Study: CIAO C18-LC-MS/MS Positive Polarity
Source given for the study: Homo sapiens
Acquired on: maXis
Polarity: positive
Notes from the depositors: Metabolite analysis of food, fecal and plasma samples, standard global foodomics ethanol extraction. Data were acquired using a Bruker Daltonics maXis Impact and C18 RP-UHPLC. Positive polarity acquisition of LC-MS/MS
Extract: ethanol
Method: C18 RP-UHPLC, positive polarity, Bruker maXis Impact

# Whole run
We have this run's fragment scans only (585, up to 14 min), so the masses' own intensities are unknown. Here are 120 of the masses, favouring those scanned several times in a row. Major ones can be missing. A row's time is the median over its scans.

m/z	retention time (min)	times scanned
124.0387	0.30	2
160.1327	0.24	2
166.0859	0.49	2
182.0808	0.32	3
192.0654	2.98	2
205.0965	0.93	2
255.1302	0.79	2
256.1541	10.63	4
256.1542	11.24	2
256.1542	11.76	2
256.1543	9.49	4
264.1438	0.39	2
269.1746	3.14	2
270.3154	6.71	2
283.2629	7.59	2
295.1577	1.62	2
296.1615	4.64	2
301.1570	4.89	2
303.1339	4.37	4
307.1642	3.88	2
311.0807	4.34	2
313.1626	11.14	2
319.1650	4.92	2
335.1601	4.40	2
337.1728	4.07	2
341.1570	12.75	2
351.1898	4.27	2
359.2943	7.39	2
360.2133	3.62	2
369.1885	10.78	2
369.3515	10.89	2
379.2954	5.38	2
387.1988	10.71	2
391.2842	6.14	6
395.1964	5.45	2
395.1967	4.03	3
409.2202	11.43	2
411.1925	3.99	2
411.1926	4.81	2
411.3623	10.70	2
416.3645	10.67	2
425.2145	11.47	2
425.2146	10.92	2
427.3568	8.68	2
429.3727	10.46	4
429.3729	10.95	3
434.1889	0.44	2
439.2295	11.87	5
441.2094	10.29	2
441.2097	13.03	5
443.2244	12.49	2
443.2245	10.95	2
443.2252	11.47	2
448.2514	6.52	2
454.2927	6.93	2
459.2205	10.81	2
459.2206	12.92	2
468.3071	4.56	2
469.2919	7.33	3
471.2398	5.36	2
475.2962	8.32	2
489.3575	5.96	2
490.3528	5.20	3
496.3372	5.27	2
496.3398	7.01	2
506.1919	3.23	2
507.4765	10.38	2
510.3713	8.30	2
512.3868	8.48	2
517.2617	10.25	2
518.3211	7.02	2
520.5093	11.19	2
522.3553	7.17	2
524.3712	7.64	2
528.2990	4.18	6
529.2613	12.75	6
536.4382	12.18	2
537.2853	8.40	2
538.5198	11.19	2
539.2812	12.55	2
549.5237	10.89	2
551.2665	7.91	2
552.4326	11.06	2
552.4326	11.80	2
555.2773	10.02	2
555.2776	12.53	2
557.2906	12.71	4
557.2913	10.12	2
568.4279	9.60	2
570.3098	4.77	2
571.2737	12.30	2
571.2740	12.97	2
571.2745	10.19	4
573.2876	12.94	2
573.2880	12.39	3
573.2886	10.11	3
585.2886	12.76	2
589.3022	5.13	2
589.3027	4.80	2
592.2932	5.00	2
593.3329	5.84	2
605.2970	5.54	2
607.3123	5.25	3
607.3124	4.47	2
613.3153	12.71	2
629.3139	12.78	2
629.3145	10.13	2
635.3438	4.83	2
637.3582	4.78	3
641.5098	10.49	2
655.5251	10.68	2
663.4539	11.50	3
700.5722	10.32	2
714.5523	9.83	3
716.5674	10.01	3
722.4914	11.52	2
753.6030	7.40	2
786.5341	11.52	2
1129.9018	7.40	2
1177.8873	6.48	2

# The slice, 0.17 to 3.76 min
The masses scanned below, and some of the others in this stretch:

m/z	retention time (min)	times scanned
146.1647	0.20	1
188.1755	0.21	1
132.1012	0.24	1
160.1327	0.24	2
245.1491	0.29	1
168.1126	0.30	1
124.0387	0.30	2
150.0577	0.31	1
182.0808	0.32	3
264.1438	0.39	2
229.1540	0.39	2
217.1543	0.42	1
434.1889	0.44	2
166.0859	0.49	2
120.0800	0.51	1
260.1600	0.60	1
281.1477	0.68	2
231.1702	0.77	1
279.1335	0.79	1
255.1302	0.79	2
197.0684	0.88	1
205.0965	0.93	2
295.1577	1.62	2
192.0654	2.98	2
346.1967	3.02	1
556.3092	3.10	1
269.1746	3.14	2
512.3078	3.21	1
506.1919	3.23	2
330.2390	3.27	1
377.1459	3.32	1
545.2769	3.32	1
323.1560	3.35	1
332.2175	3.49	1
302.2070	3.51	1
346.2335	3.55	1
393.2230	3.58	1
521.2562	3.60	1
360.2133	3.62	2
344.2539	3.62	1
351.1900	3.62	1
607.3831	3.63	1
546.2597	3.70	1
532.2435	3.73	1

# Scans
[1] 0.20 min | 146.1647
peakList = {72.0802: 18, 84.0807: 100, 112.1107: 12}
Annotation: Likely spermidine, NCCCCNCCCN (C7H19N3, [M+H]+). Some main peaks are unassigned, so the spectrum may be mixed.

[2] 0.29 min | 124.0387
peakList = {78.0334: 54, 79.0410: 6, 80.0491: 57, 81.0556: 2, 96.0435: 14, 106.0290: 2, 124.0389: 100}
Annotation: Likely nicotinic acid, O=C(O)c1cccnc1 (C6H5NO2, [M+H]+). Likely class: Pyridines and derivatives.
Ranked candidates for C6H5NO2 [M+H]+: nicotinic acid, O=C(O)c1cccnc1: 89%; other: 11%
Peaks: m/z 124.0389 C6H6NO2+ precursor; m/z 106.0290 C6H4NO+; m/z 96.0435 C5H6NO+; m/z 80.0491 C5H6N+; m/z 79.0410 C5H5N+•; m/z 78.0334 C5H4N+

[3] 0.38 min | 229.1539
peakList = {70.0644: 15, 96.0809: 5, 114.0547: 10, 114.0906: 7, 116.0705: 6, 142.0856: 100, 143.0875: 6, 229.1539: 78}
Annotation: Tentatively Tmap, CC(C(=O)N1CCCC1C(=O)[O-])[N+](C)(C)C (C11H21N2O3, [M]+).
Ranked candidates: Tmap, CC(C(=O)N1CCCC1C(=O)[O-])[N+](C)(C)C as [M]+: 65%; C[N+](C)(C)CCC(=O)N1CCCC1C(=O)O as [M]+ (in silico): 3%; other: 32%
Peaks: m/z 229.1539 C11H21N2O3+ precursor; m/z 142.0856 C7H12NO2+; m/z 116.0705 C5H10NO2+; m/z 114.0906 C6H12NO+; m/z 114.0547 C5H8NO2+; m/z 96.0809 C6H10N+; m/z 70.0644 C4H8N+

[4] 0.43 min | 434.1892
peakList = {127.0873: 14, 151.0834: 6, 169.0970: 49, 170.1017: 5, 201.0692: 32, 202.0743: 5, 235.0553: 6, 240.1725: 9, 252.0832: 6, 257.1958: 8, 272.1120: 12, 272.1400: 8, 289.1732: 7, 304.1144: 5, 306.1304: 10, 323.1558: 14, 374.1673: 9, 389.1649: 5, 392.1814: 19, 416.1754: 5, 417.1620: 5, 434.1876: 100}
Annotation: Likely formula C17H31N5O4S2 ([M+H]+, ion C17H32N5O4S2+).
Peaks: m/z 434.1876 C17H32N5O4S2+ precursor; m/z 416.1754 C17H30N5O3S2+; m/z 389.1649 C16H29N4O3S2+; m/z 323.1558 C12H27N4O2S2+; m/z 272.1120 C13H22NOS2+; m/z 257.1958 C12H25N4O2+; m/z 235.0553 C8H15N2O2S2+; m/z 169.0970 C8H13N2O2+

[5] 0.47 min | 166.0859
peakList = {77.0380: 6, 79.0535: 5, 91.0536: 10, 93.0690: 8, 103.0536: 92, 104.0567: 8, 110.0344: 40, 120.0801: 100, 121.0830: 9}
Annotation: Tentatively Phenylalanine, NC(Cc1ccccc1)C(=O)O (C9H11NO2, [M+H]+).
Ranked candidates for C9H11NO2 [M+H]+: Phenylalanine, NC(Cc1ccccc1)C(=O)O: 65%; other: 35%
Peaks: m/z 120.0801 C8H10N+; m/z 103.0536 C8H7+; m/z 93.0690 C7H9+; m/z 91.0536 C7H7+; m/z 79.0535 C6H7+; m/z 77.0380 C6H5+

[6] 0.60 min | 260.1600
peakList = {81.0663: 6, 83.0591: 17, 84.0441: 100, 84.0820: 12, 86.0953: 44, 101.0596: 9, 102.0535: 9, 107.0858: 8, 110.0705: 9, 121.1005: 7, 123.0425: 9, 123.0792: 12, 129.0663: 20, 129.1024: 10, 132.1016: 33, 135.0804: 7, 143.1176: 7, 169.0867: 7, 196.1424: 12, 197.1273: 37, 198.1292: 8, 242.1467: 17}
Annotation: Tentatively Gln-Leu, CC(C)CC(NC(=O)C(N)CCC(N)=O)C(=O)O or a related isomer (C11H21N3O4, [M+H]+). Likely class: Carboxylic acids and derivatives.
Peaks: m/z 197.1273 C10H17N2O2+; m/z 143.1176 C7H15N2O+; m/z 135.0804 C9H11O+; m/z 132.1016 C6H14NO2+; m/z 129.1024 C6H13N2O+; m/z 110.0705 C5H8N3+; m/z 107.0858 C8H11+; m/z 102.0535 C4H8NO2+; m/z 101.0596 C5H9O2+; m/z 86.0953 C5H12N+; m/z 84.0441 C4H6NO+; m/z 83.0591 C4H7N2+

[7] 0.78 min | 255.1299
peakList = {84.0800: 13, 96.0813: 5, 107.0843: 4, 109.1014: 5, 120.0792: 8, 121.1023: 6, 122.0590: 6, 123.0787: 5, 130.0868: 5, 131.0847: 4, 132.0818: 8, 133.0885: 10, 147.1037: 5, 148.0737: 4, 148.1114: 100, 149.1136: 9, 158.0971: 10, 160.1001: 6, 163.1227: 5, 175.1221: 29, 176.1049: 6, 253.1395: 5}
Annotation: Fragments with one fitting formula: 84.0800 C5H10N+. Formula: undetermined. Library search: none.

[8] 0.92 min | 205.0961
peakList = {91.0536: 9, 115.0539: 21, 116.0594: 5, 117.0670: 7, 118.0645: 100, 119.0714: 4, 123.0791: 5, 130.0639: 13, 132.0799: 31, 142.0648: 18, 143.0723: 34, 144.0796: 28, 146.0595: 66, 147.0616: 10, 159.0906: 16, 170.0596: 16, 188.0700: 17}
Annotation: Likely Tryptophan, NC(Cc1c[nH]c2ccccc12)C(=O)O (C11H12N2O2, [M+H]+). Likely class: Indoles and derivatives.
Ranked candidates for C11H12N2O2 [M+H]+: Tryptophan, NC(Cc1c[nH]c2ccccc12)C(=O)O: 71%; other: 29%
Peaks: m/z 188.0700 C11H10NO2+; m/z 170.0596 C11H8NO+; m/z 159.0906 C10H11N2+ tryptophan immonium; m/z 146.0595 C9H8NO+; m/z 144.0796 C10H10N+; m/z 143.0723 C10H9N+•; m/z 142.0648 C10H8N+; m/z 132.0799 C9H10N+; m/z 130.0639 C9H8N+ indolylmethyl (quinolinium); m/z 118.0645 C8H8N+; m/z 115.0539 C9H7+; m/z 91.0536 C7H7+

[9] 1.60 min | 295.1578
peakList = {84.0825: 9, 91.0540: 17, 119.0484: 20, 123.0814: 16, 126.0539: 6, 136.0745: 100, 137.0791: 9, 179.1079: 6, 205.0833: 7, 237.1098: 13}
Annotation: Fragments with one fitting formula: 136.0745 C8H10NO+, 91.0540 C7H7+. Commonly read as 136.0745 (tyrosine immonium), 91.0540 (benzyl or tropylium), though other structures fit. Formula: undetermined. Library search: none.

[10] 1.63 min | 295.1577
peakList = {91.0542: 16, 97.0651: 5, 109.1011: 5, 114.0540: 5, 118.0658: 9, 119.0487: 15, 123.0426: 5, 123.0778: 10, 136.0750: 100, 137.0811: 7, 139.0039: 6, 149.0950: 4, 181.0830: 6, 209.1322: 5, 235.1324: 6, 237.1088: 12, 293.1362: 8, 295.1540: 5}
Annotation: Fragments with one fitting formula: 136.0750 C8H10NO+, 109.1011 C8H13+, 91.0542 C7H7+. Commonly read as 136.0750 (tyrosine immonium), 91.0542 (benzyl or tropylium), though other structures fit. Formula: undetermined. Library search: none.

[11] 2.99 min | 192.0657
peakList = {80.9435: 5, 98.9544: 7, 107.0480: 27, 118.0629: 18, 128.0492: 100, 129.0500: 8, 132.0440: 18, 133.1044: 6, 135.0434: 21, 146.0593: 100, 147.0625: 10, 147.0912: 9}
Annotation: Likely (2-oxo-2,3-dihydro-1H-indol-3-yl)acetic acid, O=C(O)CC1C(O)=Nc2ccccc21 (C10H9NO3, [M+H]+). Likely class: Indoles and derivatives.
Ranked candidates for C10H9NO3 [M+H]+: (2-oxo-2,3-dihydro-1H-indol-3-yl)acetic acid, O=C(O)CC1C(O)=Nc2ccccc21: 86%; other: 14%
Peaks: m/z 146.0593 C9H8NO+; m/z 135.0434 C8H7O2+; m/z 132.0440 C8H6NO+; m/z 128.0492 C9H6N+; m/z 107.0480 C7H7O+

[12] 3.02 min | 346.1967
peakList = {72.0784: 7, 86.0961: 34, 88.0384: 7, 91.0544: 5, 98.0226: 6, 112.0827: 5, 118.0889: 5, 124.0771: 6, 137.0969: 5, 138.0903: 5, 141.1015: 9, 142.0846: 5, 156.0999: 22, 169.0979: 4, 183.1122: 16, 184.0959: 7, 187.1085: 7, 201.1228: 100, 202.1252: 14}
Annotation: Tentatively Asp-Leu-Val, CC(C)CC(NC(=O)C(N)CC(=O)O)C(=O)NC(C(=O)O)C(C)C or a related isomer (C15H27N3O6, [M+H]+).
Ranked candidates for C15H27N3O6 [M+H]+: Asp-Leu-Val, CC(C)CC(NC(=O)C(N)CC(=O)O)C(=O)NC(C(=O)O)C(C)C: 8%; Asp-Ile-Val, CCC(C)C(NC(=O)C(N)CC(=O)O)C(=O)NC(C(=O)O)C(C)C: 7%; other: 85%
Peaks: m/z 201.1228 C9H17N2O3+; m/z 184.0959 C9H14NO3+; m/z 183.1122 C9H15N2O2+; m/z 142.0846 C7H12NO2+; m/z 141.1015 C7H13N2O+; m/z 138.0903 C8H12NO+; m/z 98.0226 C4H4NO2+; m/z 91.0544 C7H7+; m/z 88.0384 C3H6NO2+; m/z 86.0961 C5H12N+

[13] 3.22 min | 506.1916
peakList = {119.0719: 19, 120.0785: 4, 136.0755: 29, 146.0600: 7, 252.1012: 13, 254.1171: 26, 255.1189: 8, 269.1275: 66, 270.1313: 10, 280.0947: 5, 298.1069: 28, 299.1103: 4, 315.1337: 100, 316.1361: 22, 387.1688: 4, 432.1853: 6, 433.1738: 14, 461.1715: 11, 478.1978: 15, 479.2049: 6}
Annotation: Likely formula C27H27N3O7 ([M+H]+, ion C27H28N3O7+). Likely class: Carboxylic acids and derivatives.
Ranked candidates for C27H27N3O7 [M+H]+: NC1Cc2ccc(O)c(c2)Oc2ccc(cc2)CC(C(=O)O)NC(=O)C(Cc2ccc(O)cc2)NC1=O (in silico): 14%; NC1Cc2ccc(cc2)Oc2cc(ccc2O)CC(C(=O)O)N=C(O)C(Cc2ccc(O)cc2)N=C1O (in silico): 3%; other: 83%
Peaks: m/z 433.1738 C25H25N2O5+; m/z 387.1688 C24H23N2O3+; m/z 298.1069 C17H16NO4+; m/z 280.0947 C17H14NO3+; m/z 269.1275 C16H17N2O2+; m/z 254.1171 C16H16NO2+; m/z 252.1012 C16H14NO2+; m/z 146.0600 C9H8NO+; m/z 136.0755 C8H10NO+; m/z 119.0719 C8H9N+•

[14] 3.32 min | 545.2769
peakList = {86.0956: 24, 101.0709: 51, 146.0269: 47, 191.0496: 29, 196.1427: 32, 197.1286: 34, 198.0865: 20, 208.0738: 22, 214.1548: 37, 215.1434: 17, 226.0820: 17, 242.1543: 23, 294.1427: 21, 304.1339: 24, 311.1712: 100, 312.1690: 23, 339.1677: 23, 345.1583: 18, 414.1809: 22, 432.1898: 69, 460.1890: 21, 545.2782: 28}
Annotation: Fragments with one fitting formula: 101.0709 C4H9N2O+, 86.0956 C5H12N+. Commonly read as 86.0956 (leucine or isoleucine immonium), though other structures fit. Formula: undetermined. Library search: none.

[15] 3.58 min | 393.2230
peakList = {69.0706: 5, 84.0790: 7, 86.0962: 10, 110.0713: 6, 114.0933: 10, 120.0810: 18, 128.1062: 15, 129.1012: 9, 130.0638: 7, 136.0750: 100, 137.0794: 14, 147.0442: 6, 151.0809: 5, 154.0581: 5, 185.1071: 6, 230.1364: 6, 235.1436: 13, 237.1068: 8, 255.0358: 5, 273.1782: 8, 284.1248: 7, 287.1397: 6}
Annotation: Fragments with one fitting formula: 136.0750 C8H10NO+, 129.1012 C6H13N2O+, 128.1062 C7H14NO+, 86.0962 C5H12N+. Commonly read as 136.0750 (tyrosine immonium), though other structures fit. Formula: undetermined. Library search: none.

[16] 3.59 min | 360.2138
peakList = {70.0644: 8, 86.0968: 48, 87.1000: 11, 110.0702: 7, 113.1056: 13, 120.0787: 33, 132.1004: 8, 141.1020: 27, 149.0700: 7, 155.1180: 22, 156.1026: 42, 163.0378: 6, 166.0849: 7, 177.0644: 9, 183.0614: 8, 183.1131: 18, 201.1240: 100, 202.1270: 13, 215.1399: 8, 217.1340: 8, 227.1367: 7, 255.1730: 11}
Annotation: Ion formula C16H30N3O6+; adduct and structure open. This scan alone may not settle the call.

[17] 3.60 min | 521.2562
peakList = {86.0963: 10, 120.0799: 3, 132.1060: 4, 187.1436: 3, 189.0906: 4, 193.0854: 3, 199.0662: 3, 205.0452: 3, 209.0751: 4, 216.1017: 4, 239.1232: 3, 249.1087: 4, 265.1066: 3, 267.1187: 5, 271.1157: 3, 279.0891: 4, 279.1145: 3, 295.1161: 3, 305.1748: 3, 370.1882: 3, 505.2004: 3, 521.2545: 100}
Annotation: Fragments with one fitting formula: 120.0799 C8H10N+, 86.0963 C5H12N+. Commonly read as 120.0799 (phenylalanine immonium), 86.0963 (leucine or isoleucine immonium), though other structures fit. Formula: undetermined. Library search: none.

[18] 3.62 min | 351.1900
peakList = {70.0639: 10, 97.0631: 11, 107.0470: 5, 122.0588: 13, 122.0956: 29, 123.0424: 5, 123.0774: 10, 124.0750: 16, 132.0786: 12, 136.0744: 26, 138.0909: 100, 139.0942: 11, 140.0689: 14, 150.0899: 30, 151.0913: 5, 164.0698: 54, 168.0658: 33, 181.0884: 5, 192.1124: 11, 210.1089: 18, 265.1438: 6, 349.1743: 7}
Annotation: Fragments with one fitting formula: 138.0909 C8H12NO+, 124.0750 C7H10NO+, 122.0956 C8H12N+. Formula: undetermined. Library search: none.

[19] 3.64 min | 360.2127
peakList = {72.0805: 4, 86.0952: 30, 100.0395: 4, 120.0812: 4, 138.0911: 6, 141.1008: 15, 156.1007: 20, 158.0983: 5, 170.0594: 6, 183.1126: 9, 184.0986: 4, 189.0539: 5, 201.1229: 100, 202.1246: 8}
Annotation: Likely formula C16H29N3O6 ([M+H]+, ion C16H30N3O6+). Likely class: Polypeptides.
Ranked candidates for C16H29N3O6 [M+H]+: Asp-Ile-Ile, CCC(C)C(NC(=O)C(NC(=O)C(N)CC(=O)O)C(C)CC)C(=O)O: 11%; Asp-Leu-Ile, CCC(C)C(NC(=O)C(CC(C)C)NC(=O)C(N)CC(=O)O)C(=O)O: 8%; Asp-Leu-Leu, CC(C)CC(NC(=O)C(CC(C)C)NC(=O)C(N)CC(=O)O)C(=O)O: 7%; Asp-Ile-Leu, CCC(C)C(NC(=O)C(N)CC(=O)O)C(=O)NC(CC(C)C)C(=O)O: 7%; other: 67%
Peaks: m/z 201.1229 C9H17N2O3+; m/z 189.0539 C11H9O3+; m/z 183.1126 C9H15N2O2+; m/z 170.0594 C11H8NO+; m/z 156.1007 C8H14NO2+; m/z 141.1008 C7H13N2O+; m/z 138.0911 C8H12NO+; m/z 100.0395 C4H6NO2+; m/z 86.0952 C5H12N+; m/z 72.0805 C4H10N+

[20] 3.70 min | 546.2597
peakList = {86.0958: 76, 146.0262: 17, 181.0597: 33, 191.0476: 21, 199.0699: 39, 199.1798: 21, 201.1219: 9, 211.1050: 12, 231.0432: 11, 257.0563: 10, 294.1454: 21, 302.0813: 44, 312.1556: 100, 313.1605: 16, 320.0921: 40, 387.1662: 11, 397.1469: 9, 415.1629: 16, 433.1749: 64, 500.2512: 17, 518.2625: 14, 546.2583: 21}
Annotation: Best ion formula, uncertain: C23H40N5O8S+.
Peaks: m/z 546.2583 C23H40N5O8S+ precursor; m/z 518.2625 C22H40N5O7S+; m/z 500.2512 C22H38N5O6S+; m/z 415.1629 C17H27N4O6S+; m/z 312.1556 C16H24O6+•; m/z 302.0813 C13H18O6S+•; m/z 201.1219 C9H17N2O3+; m/z 199.1798 C11H23N2O+; m/z 199.0699 C8H11N2O4+; m/z 181.0597 C8H9N2O3+; m/z 146.0262 C5H8NO2S+; m/z 86.0958 C5H12N+

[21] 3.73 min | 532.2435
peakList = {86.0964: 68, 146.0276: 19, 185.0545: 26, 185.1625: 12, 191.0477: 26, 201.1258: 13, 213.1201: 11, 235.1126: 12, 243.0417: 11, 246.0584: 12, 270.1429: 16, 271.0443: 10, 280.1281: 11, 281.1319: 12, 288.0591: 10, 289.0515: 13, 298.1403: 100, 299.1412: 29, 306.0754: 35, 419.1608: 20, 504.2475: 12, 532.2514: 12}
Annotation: Best ion formula, uncertain: C22H38N5O8S+.
Peaks: m/z 504.2475 C21H38N5O7S+; m/z 419.1608 C21H27N2O5S+; m/z 306.0754 C12H18O7S+•; m/z 298.1403 C15H22O6+•; m/z 289.0515 C15H13O4S+; m/z 280.1281 C13H18N3O4+; m/z 270.1429 C12H20N3O4+; m/z 246.0584 C7H10N4O6+•; m/z 243.0417 C9H11N2O4S+; m/z 235.1126 C12H17N3S+•; m/z 213.1201 C8H15N5O2+•; m/z 201.1258 C14H17O+; m/z 185.0545 C7H9N2O4+; m/z 86.0964 C5H12N+

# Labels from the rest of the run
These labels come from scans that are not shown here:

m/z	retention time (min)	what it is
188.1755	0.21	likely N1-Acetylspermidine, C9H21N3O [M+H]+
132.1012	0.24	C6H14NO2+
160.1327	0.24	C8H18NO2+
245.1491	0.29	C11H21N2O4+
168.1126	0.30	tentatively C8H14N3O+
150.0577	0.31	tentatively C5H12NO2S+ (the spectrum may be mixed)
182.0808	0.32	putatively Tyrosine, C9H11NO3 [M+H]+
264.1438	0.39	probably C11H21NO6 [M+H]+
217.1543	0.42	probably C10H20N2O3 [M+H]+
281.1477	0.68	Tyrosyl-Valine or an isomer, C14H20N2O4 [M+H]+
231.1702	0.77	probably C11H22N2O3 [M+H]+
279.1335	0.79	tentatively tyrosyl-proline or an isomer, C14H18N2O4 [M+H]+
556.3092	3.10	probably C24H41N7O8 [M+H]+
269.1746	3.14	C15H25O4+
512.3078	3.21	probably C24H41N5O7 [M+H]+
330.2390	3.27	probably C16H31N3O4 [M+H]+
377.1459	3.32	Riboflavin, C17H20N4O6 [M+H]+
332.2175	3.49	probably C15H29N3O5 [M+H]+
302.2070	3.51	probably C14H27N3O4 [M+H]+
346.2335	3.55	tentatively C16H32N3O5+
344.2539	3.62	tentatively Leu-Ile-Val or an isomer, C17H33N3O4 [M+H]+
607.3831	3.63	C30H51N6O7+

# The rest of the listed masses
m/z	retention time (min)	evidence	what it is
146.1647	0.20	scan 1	likely spermidine, C7H19N3 [M+H]+ (the spectrum may be mixed)
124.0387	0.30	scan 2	likely nicotinic acid, C6H5NO2 [M+H]+
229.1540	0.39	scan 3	tentatively Tmap, C11H21N2O3 [M]+
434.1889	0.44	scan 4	probably C17H31N5O4S2 [M+H]+
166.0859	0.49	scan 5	tentatively Phenylalanine, C9H11NO2 [M+H]+
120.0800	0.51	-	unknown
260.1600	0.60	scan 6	tentatively Gln-Leu or an isomer, C11H21N3O4 [M+H]+
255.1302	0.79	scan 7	unknown
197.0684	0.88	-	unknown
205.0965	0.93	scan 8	likely Tryptophan, C11H12N2O2 [M+H]+
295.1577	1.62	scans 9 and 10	unknown
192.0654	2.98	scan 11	likely (2-oxo-2,3-dihydro-1H-indol-3-yl)acetic acid, C10H9NO3 [M+H]+
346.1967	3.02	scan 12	tentatively Asp-Leu-Val or an isomer, C15H27N3O6 [M+H]+
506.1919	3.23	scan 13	probably C27H27N3O7 [M+H]+
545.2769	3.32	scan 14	unknown
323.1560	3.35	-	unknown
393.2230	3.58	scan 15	unknown
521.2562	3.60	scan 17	unknown
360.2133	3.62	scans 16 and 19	probably C16H29N3O6 [M+H]+
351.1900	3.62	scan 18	unknown
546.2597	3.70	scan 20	tentatively C23H40N5O8S+
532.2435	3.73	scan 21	tentatively C22H38N5O8S+